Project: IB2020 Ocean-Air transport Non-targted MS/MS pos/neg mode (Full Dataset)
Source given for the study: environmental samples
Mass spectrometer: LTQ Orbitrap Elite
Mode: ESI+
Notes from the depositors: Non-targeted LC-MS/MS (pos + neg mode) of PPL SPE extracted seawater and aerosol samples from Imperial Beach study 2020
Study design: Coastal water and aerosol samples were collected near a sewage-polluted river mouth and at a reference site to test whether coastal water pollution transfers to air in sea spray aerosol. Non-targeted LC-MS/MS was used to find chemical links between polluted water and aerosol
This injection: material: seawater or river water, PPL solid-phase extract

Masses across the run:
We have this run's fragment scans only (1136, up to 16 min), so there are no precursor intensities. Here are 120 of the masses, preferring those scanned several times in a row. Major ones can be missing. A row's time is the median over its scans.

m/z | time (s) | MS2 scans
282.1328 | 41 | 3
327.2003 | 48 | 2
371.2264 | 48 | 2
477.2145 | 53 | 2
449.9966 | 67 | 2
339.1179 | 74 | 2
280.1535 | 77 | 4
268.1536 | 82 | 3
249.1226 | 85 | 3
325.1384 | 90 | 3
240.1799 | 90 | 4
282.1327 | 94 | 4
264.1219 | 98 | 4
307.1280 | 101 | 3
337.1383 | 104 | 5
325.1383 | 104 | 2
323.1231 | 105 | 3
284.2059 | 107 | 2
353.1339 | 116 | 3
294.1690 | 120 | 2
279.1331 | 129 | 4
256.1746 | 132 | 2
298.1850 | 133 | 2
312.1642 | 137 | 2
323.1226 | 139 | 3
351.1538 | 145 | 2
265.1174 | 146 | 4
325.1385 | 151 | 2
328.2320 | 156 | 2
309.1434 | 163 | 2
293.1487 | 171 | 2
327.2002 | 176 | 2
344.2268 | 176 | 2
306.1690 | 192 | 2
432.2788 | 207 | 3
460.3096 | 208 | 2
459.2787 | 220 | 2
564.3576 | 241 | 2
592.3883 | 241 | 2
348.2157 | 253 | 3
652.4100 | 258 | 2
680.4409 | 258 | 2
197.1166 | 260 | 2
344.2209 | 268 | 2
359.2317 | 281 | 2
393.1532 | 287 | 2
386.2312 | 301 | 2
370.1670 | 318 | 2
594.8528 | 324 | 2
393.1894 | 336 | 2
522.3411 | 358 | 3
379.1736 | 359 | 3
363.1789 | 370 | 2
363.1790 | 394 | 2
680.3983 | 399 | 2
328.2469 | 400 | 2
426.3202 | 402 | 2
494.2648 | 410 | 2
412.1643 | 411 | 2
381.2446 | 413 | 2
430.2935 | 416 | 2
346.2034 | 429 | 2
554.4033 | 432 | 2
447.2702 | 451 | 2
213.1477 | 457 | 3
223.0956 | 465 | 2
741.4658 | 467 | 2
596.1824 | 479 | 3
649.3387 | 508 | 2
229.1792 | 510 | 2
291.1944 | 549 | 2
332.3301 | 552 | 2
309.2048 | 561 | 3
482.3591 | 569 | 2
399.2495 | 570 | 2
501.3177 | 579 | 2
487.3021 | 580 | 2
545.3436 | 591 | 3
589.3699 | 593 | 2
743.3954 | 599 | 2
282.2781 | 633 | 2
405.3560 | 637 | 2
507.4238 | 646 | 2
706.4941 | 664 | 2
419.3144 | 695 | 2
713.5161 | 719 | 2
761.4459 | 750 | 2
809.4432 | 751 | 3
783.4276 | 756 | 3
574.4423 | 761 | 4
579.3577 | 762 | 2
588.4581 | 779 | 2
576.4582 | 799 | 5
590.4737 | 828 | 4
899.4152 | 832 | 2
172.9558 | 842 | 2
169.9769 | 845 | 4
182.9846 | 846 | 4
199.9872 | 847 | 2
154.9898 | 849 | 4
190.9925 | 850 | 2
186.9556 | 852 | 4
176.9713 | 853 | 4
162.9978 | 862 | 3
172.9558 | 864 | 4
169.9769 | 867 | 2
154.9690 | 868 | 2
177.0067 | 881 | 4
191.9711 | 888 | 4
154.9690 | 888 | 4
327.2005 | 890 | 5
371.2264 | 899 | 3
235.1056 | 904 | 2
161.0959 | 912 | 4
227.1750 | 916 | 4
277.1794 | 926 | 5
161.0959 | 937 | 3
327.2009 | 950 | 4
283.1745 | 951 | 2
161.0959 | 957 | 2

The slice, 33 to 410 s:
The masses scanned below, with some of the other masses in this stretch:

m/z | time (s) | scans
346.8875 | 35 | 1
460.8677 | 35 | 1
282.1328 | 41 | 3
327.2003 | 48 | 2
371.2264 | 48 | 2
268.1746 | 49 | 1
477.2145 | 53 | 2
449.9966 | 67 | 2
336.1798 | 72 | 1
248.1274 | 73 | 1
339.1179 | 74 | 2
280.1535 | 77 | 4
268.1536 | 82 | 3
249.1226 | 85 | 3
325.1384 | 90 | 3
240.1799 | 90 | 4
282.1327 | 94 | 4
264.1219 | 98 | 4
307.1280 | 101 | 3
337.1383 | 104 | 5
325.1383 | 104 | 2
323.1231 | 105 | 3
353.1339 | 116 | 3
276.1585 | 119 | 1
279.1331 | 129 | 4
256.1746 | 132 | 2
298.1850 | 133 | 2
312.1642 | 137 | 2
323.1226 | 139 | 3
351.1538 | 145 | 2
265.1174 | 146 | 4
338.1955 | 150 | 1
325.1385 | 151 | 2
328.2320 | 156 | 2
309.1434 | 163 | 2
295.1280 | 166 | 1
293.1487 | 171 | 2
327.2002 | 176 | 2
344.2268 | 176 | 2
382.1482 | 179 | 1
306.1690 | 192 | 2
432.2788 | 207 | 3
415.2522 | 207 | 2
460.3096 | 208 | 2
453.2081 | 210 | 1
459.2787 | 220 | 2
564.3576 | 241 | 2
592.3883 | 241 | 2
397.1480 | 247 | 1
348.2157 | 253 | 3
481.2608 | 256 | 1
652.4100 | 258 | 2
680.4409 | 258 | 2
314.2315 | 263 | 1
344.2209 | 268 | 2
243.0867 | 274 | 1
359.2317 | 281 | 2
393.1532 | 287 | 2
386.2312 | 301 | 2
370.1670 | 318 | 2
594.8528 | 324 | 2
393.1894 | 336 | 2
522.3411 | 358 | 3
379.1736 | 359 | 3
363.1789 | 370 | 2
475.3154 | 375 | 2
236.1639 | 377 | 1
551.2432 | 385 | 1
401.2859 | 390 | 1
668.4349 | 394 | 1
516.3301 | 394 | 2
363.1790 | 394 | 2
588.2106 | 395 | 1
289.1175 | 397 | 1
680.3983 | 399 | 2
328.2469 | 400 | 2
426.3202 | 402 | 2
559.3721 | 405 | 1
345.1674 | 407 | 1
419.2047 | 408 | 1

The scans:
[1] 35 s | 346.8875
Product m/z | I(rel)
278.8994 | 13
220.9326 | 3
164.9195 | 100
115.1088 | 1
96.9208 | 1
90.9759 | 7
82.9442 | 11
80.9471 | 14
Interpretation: Reads as inorganic or metal-containing ion. Estimated probability 0.80.

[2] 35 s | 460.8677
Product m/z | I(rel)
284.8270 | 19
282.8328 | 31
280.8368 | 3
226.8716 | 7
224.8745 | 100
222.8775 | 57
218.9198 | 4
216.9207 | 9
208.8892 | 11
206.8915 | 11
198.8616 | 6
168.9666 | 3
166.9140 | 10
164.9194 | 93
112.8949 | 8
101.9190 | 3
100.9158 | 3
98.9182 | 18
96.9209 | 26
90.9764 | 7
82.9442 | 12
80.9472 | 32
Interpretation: Reads as inorganic or metal-containing ion. Estimated probability 0.65.

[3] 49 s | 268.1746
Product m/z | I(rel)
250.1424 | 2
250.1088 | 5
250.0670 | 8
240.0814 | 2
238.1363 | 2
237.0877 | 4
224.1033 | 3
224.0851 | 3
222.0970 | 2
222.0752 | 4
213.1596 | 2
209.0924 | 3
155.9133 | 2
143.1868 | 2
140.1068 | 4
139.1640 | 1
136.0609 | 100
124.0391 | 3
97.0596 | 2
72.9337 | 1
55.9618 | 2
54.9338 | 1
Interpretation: Best ion formula, uncertain: C11H26NO6+. This spectrum alone may not be enough to confirm it.

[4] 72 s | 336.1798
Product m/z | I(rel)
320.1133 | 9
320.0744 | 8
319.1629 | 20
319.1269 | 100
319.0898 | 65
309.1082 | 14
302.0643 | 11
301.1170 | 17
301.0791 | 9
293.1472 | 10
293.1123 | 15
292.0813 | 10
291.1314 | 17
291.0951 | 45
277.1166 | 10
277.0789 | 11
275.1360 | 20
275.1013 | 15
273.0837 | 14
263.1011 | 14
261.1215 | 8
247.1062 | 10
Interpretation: Best ion formula, uncertain: C18H26NO5+. This spectrum alone may not be enough to confirm it. Some main peaks are unassigned, so the spectrum may be mixed.

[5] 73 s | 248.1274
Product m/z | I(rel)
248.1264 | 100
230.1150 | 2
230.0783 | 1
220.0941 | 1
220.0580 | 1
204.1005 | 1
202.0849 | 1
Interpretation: Composition C14H18NO3+; not identified further.

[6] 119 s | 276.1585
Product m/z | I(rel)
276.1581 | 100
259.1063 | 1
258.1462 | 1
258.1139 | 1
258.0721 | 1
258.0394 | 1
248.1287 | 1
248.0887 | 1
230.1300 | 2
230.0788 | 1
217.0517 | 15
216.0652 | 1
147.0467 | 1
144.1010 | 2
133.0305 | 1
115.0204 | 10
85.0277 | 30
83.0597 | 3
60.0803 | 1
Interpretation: Best ion formula, uncertain: C16H22NO3+. Estimated probability 0.81.
Assigned peaks:
- m/z 85.0277 C4H5O2+
- m/z 144.1010 C7H14NO2+
- m/z 258.1462 C16H20NO2+ (loss of H2O)
- m/z 276.1581 precursor

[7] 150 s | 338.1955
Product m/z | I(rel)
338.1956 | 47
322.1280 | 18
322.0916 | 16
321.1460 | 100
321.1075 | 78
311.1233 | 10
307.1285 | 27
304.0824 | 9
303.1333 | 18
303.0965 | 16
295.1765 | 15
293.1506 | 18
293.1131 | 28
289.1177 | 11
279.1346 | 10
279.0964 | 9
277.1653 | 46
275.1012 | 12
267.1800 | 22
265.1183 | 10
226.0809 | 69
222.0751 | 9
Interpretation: Best ion formula, uncertain: C18H28NO5+. This ion alone may not settle the call. Some main peaks are unassigned, so the spectrum may be mixed.

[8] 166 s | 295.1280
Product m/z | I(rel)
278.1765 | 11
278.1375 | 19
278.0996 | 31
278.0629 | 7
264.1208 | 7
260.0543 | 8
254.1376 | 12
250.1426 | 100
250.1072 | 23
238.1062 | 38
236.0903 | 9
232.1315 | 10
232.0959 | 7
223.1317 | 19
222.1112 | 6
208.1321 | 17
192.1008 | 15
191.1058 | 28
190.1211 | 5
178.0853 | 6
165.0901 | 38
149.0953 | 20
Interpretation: Best ion formula, uncertain: C14H19N2O5+. Estimated probability 0.61.
Assigned peaks:
- m/z 149.0953 C10H13O+
- m/z 165.0901 C10H13O2+
- m/z 178.0853 C10H12NO2+
- m/z 190.1211 C12H16NO+
- m/z 191.1058 C12H15O2+
- m/z 192.1008 C11H14NO2+
- m/z 208.1321 C12H18NO2+ (loss of C2HNO3)
- m/z 222.1112 C12H16NO3+ (loss of C2H3NO2)
- m/z 223.1317 C13H19O3+ (loss of CN2O2)
- m/z 232.0959 C13H14NO3+ (loss of CH5NO2)
- m/z 236.0903 C12H14NO4+ (loss of C2H5NO)
- m/z 238.1062 C12H16NO4+ (loss of C2H3NO)
- m/z 278.0996 C14H16NO5+ (loss of NH3)

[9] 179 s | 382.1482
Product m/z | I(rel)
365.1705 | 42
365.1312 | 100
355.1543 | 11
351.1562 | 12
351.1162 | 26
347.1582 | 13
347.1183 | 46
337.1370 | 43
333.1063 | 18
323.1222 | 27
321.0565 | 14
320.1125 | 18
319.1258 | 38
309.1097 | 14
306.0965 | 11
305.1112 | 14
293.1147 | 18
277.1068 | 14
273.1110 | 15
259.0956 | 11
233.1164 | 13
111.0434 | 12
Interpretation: Reads as metal adduct ion. Estimated probability 0.73.

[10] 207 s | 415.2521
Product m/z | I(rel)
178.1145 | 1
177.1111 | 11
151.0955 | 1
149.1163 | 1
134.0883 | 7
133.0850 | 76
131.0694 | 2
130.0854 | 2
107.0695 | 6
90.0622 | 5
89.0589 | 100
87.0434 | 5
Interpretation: [M+H]+ of C18H38O10. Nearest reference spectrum Nonaethylene glycol, OCCOCCOCCOCCOCCOCCOCCOCCOCCO; the fit is partial, so an isomer is as likely.
Assigned peaks:
- m/z 87.0434 C4H7O2+
- m/z 89.0589 C4H9O2+
- m/z 107.0695 C4H11O3+
- m/z 131.0694 C6H11O3+
- m/z 133.0850 C6H13O3+
- m/z 177.1111 C8H17O4+

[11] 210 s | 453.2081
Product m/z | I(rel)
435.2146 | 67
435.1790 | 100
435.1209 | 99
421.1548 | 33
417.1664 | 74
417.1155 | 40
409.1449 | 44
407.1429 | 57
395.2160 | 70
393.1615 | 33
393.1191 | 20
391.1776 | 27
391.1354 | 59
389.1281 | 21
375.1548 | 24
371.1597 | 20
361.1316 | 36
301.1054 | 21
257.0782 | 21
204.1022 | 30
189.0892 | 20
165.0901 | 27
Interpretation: Elutes with scan 10, and the two masses fit one molecule, C18H38O10, as [M+H]+ there and [M+K]+ here. So this ion is probably C18H38KO10+.

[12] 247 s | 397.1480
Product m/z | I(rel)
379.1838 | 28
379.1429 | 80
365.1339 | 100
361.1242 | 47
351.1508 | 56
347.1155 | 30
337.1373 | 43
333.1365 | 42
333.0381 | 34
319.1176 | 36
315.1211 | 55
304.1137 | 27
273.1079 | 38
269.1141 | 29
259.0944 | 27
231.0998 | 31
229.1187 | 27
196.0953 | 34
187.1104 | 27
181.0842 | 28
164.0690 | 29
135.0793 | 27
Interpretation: Best ion formula, uncertain: C19H25O9+.

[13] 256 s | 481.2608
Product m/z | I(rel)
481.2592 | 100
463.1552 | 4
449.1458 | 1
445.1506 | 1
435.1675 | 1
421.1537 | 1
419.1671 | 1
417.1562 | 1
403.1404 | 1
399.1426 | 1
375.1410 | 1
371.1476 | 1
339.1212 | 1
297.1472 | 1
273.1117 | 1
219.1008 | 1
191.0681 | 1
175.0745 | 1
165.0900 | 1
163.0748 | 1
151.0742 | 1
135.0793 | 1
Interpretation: Best ion formula, uncertain: C20H42NaO11+. This ion alone may not settle the call.

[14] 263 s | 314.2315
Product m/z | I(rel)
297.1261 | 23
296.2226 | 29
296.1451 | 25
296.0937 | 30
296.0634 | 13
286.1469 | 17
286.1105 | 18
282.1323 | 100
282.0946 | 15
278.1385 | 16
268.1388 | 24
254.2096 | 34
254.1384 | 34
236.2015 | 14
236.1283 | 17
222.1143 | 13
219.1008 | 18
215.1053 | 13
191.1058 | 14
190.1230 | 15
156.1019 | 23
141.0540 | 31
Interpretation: Mass differences fit C2H4O2 to 254.2096. Small ions: 141.0540 C7H9O3+. No formula scored well. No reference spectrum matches.

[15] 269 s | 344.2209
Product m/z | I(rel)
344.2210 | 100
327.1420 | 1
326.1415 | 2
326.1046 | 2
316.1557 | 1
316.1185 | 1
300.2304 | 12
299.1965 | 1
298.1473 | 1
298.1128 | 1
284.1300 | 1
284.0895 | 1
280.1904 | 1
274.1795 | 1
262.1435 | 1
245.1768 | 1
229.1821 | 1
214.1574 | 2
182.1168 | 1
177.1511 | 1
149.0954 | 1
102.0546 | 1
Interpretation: Best ion formula, uncertain: C21H30NO3+. Estimated probability 0.69.
Assigned peaks:
- m/z 102.0546 C4H8NO2+
- m/z 149.0954 C10H13O+
- m/z 182.1168 C10H16NO2+
- m/z 214.1574 C15H20N+
- m/z 300.2304 C20H30NO+ (loss of CO2)
- m/z 344.2210 precursor

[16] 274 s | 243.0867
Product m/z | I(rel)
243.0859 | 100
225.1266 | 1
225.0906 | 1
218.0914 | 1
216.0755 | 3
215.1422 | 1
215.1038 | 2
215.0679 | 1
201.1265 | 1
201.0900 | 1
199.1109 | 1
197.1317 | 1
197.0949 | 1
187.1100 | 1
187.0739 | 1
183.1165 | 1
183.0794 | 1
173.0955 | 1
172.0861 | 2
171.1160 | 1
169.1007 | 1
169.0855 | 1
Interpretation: Composition C12H11N4O2+; not identified further. A better scan would help confirm this.

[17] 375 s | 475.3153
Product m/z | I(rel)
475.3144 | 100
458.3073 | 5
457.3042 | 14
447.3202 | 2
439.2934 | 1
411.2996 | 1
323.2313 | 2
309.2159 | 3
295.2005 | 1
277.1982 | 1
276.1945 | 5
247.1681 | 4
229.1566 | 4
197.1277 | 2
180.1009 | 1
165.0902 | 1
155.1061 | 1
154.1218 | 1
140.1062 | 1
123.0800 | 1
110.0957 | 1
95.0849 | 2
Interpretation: Composition C27H43N2O5+; not identified further. Estimated probability 0.99.
Assigned peaks:
- m/z 95.0849 C7H11+
- m/z 110.0957 C7H12N+
- m/z 123.0800 C8H11O+
- m/z 140.1062 C8H14NO+
- m/z 154.1218 C9H16NO+
- m/z 155.1061 C9H15O2+
- m/z 165.0902 C10H13O2+
- m/z 180.1009 C10H14NO2+
- m/z 197.1277 C10H17N2O2+
- m/z 229.1566 C16H21O+
- m/z 247.1681 C16H23O2+
- m/z 276.1945 C17H26NO2+
- m/z 295.2005 C16H27N2O3+
- m/z 309.2159 C17H29N2O3+
- m/z 323.2313 C18H31N2O3+
- m/z 439.2934 C27H39N2O3+ (loss of 2 H2O)
- m/z 447.3202 C26H43N2O4+ (loss of CO)
- m/z 457.3042 C27H41N2O4+ (loss of H2O)
- m/z 475.3144 precursor

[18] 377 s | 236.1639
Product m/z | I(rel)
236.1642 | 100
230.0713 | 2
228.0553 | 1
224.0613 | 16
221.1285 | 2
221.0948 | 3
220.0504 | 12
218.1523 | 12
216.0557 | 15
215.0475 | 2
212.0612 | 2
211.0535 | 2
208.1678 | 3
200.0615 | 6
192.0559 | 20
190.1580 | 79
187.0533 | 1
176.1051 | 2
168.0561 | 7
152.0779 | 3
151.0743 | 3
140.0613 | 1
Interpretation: Composition C14H22NO2+; not identified further. Estimated probability 0.98.
Assigned peaks:
- m/z 190.1580 C13H20N+ (loss of CH2O2)
- m/z 218.1523 C14H20NO+ (loss of H2O)
- m/z 236.1642 precursor

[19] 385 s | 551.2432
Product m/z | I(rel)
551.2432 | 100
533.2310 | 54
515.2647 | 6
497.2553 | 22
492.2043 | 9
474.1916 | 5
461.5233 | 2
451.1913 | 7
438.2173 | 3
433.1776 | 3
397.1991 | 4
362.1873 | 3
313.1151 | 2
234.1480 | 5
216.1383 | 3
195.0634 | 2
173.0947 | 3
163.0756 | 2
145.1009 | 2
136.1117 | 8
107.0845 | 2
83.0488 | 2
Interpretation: Mass differences fit H2O to 533.2310, HCl to 515.2647. Small ions: 136.1117 C9H14N+. No formula scored well. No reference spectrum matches.

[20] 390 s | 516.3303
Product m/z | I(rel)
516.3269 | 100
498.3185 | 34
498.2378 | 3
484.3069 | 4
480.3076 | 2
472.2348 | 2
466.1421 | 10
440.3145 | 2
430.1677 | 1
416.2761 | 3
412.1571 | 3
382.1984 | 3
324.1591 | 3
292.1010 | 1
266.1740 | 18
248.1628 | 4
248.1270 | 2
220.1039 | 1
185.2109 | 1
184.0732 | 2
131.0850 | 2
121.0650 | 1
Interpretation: Best ion formula, uncertain: C30H46NO6+. Estimated probability 0.78.
Assigned peaks:
- m/z 131.0850 C10H11+
- m/z 248.1270 C14H18NO3+
- m/z 248.1628 C15H22NO2+
- m/z 266.1740 C15H24NO3+
- m/z 416.2761 C25H38NO4+
- m/z 480.3076 C30H42NO4+ (loss of 2 H2O)
- m/z 498.3185 C30H44NO5+ (loss of H2O)
- m/z 516.3269 precursor

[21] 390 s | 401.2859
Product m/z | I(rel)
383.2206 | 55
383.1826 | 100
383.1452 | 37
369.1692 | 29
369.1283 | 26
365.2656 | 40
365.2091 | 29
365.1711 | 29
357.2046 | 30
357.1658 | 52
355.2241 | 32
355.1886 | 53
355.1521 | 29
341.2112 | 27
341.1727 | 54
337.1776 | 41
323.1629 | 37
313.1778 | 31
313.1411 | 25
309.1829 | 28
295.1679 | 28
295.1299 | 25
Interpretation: No formula scored well. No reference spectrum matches.

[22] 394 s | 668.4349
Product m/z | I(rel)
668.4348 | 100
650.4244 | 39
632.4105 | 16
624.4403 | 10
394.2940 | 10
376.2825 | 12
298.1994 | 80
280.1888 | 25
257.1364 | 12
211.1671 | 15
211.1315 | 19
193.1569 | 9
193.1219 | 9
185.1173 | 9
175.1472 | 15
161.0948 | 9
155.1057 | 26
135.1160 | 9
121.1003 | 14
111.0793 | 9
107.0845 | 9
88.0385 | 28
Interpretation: Composition C36H62NO10+; not identified further. Estimated probability 0.93.
Assigned peaks:
- m/z 88.0385 C3H6NO2+
- m/z 107.0845 C8H11+
- m/z 111.0793 C7H11O+
- m/z 121.1003 C9H13+
- m/z 135.1160 C10H15+
- m/z 155.1057 C9H15O2+
- m/z 161.0948 C11H13O+
- m/z 175.1472 C13H19+
- m/z 193.1219 C12H17O2+
- m/z 193.1569 C13H21O+
- m/z 211.1315 C12H19O3+
- m/z 211.1671 C13H23O2+
- m/z 257.1364 C13H21O5+
- m/z 280.1888 C16H26NO3+
- m/z 298.1994 C16H28NO4+
- m/z 376.2825 C23H38NO3+
- m/z 632.4105 C36H58NO8+ (loss of 2 H2O)
- m/z 668.4348 precursor

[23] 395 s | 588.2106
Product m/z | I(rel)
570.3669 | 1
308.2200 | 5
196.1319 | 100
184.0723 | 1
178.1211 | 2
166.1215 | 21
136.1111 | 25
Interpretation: Ranked ion formulas (unconfirmed): C22H38NO17+, score 0.59. Under C22H38NO17+: peaks explained: 308.2200 C18H30NO3+, 196.1319 C11H18NO2+, 166.1215 C10H16NO+, 136.1111 C9H14N+. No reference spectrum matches.

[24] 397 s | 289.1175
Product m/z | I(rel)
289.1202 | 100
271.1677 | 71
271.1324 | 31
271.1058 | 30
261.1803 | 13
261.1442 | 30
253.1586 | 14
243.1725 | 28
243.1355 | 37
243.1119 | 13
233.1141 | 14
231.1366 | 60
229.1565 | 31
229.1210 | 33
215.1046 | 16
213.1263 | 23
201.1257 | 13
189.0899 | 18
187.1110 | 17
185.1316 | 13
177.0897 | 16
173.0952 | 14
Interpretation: Composition C15H17N2O4+; not identified further. A better scan would help confirm this.

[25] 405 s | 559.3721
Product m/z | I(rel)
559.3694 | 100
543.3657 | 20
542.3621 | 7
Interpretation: Best ion formula, uncertain: C32H51N2O6+. A better scan would help confirm this.

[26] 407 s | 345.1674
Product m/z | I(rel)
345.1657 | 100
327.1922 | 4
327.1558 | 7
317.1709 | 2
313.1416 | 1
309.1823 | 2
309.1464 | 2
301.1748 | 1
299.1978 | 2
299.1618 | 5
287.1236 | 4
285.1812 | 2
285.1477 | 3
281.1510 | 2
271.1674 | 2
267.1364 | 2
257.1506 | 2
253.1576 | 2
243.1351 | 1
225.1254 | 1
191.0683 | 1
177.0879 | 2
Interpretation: Composition C20H25O5+; not identified further. Estimated probability 0.99.
Assigned peaks:
- m/z 191.0683 C11H11O3+
- m/z 225.1254 C16H17O+
- m/z 253.1576 C18H21O+ (loss of C2H4O4)
- m/z 267.1364 C18H19O2+ (loss of C2H6O3)
- m/z 271.1674 C18H23O2+ (loss of C2H2O3)
- m/z 281.1510 C19H21O2+ (loss of CH2O2 + H2O)
- m/z 299.1618 C19H23O3+ (loss of CH2O2)
- m/z 309.1464 C20H21O3+ (loss of 2 H2O)
- m/z 313.1416 C19H21O4+ (loss of CH4O)
- m/z 345.1657 precursor

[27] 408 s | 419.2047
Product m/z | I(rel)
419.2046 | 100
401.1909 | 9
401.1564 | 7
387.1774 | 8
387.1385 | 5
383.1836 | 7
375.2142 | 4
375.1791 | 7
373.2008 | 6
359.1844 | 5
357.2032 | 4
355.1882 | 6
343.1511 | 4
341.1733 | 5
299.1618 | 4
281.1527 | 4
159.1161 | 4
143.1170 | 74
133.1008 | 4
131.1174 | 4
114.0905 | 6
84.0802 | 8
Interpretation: Mass differences fit CH4O to 387.1774. Small ions: 159.1161 C12H15+, 143.1170 C7H15N2O+, 133.1008 C10H13+, 131.1174 C6H15N2O+, 114.0905 C6H12NO+, 84.0802 C5H10N+. No formula scored well. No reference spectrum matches.

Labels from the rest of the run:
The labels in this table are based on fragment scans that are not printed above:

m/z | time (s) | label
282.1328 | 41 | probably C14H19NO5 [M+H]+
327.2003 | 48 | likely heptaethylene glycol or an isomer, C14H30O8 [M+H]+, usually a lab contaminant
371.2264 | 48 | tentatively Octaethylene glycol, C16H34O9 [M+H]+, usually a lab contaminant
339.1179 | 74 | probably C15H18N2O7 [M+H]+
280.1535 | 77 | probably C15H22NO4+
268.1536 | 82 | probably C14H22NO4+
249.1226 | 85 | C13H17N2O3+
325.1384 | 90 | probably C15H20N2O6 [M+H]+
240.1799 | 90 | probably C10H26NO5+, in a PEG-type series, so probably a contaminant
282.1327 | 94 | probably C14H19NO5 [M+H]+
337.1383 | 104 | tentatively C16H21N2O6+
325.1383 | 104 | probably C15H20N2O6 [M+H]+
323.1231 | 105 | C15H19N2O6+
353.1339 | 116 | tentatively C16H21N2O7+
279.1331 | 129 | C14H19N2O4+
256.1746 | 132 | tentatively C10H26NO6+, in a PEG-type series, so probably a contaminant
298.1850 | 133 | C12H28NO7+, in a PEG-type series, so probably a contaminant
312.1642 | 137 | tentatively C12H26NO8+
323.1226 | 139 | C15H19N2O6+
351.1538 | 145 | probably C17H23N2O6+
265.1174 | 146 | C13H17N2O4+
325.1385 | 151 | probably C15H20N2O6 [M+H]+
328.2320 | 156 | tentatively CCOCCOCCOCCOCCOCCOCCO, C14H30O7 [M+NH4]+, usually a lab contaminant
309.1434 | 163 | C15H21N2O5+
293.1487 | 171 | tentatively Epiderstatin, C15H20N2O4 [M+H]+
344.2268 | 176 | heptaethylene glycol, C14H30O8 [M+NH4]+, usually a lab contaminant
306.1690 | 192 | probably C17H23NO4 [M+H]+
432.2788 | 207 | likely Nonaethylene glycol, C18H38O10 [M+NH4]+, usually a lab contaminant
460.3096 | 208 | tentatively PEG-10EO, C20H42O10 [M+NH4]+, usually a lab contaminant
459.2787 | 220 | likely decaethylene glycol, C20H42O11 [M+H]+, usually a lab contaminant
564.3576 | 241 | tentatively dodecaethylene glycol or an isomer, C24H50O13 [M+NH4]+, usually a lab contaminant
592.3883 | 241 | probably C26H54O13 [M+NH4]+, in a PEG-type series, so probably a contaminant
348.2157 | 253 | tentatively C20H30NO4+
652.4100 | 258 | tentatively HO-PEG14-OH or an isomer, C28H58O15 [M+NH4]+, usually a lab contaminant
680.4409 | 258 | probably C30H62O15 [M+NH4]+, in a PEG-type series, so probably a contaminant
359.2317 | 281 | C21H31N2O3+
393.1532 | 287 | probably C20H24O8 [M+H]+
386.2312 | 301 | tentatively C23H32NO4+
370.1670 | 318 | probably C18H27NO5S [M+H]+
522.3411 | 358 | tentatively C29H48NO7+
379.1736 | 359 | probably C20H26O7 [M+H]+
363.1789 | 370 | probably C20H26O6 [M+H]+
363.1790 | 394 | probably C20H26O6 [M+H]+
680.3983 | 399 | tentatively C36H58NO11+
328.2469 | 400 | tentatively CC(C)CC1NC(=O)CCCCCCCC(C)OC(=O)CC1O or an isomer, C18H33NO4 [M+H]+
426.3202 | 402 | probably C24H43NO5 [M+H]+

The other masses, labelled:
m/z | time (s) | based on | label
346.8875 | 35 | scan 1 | probably an inorganic or metal-containing ion
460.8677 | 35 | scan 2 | probably an inorganic or metal-containing ion
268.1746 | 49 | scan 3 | tentatively C11H26NO6+
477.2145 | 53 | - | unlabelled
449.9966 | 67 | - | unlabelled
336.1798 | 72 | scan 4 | tentatively C18H26NO5+ (the spectrum may be mixed)
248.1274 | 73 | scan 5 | probably C14H18NO3+
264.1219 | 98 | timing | probably [M+H-H2O]+ of the molecule that gives 282.1327 (C14H19NO5)
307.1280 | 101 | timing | probably [M+H-H2O]+ of the molecule that gives 325.1383 (C15H20N2O6)
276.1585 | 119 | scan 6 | tentatively C16H22NO3+
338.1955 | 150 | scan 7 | tentatively C18H28NO5+ (the spectrum may be mixed)
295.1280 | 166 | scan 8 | tentatively C14H19N2O5+
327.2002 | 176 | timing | probably [M+H]+ of the molecule that gives 344.2268 (heptaethylene glycol), usually a lab contaminant
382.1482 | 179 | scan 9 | probably a metal adduct ion
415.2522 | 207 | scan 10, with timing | probably [M+H]+ of the molecule that gives 432.2788 (likely Nonaethylene glycol), usually a lab contaminant
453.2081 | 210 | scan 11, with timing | probably [M+K]+ of the molecule that gives 432.2788 (likely Nonaethylene glycol), usually a lab contaminant
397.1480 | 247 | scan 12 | tentatively C19H25O9+
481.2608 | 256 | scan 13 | tentatively C20H42NaO11+
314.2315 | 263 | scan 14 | unlabelled
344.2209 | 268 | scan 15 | tentatively C21H30NO3+
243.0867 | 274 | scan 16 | probably C12H11N4O2+
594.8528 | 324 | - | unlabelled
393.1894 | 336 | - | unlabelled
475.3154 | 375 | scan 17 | C27H43N2O5+
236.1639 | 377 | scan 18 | C14H22NO2+
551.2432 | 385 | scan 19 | unlabelled
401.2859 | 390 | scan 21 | unlabelled
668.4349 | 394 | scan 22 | C36H62NO10+
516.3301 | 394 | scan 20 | tentatively C30H46NO6+
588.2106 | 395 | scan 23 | unlabelled
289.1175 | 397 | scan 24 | probably C15H17N2O4+
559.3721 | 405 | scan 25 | tentatively C32H51N2O6+
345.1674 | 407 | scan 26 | C20H25O5+
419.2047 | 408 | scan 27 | unlabelled

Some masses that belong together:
- At 94 s, 2 masses probably come from one molecule, C14H19NO5: 282.1327 [M+H]+ and 264.1219 [M+H-H2O]+.
- At 104 s, 2 masses probably come from one molecule, C15H20N2O6: 325.1383 [M+H]+ and 307.1280 [M+H-H2O]+.
- At 176 s, 2 masses probably come from one molecule, heptaethylene glycol (C14H30O8), usually a lab contaminant: 344.2268 [M+NH4]+ and 327.2002 [M+H]+.
- At 207 s, 3 masses probably come from one molecule, likely Nonaethylene glycol (C18H38O10), usually a lab contaminant: 432.2788 [M+NH4]+, 415.2522 [M+H]+ and 453.2081 [M+K]+.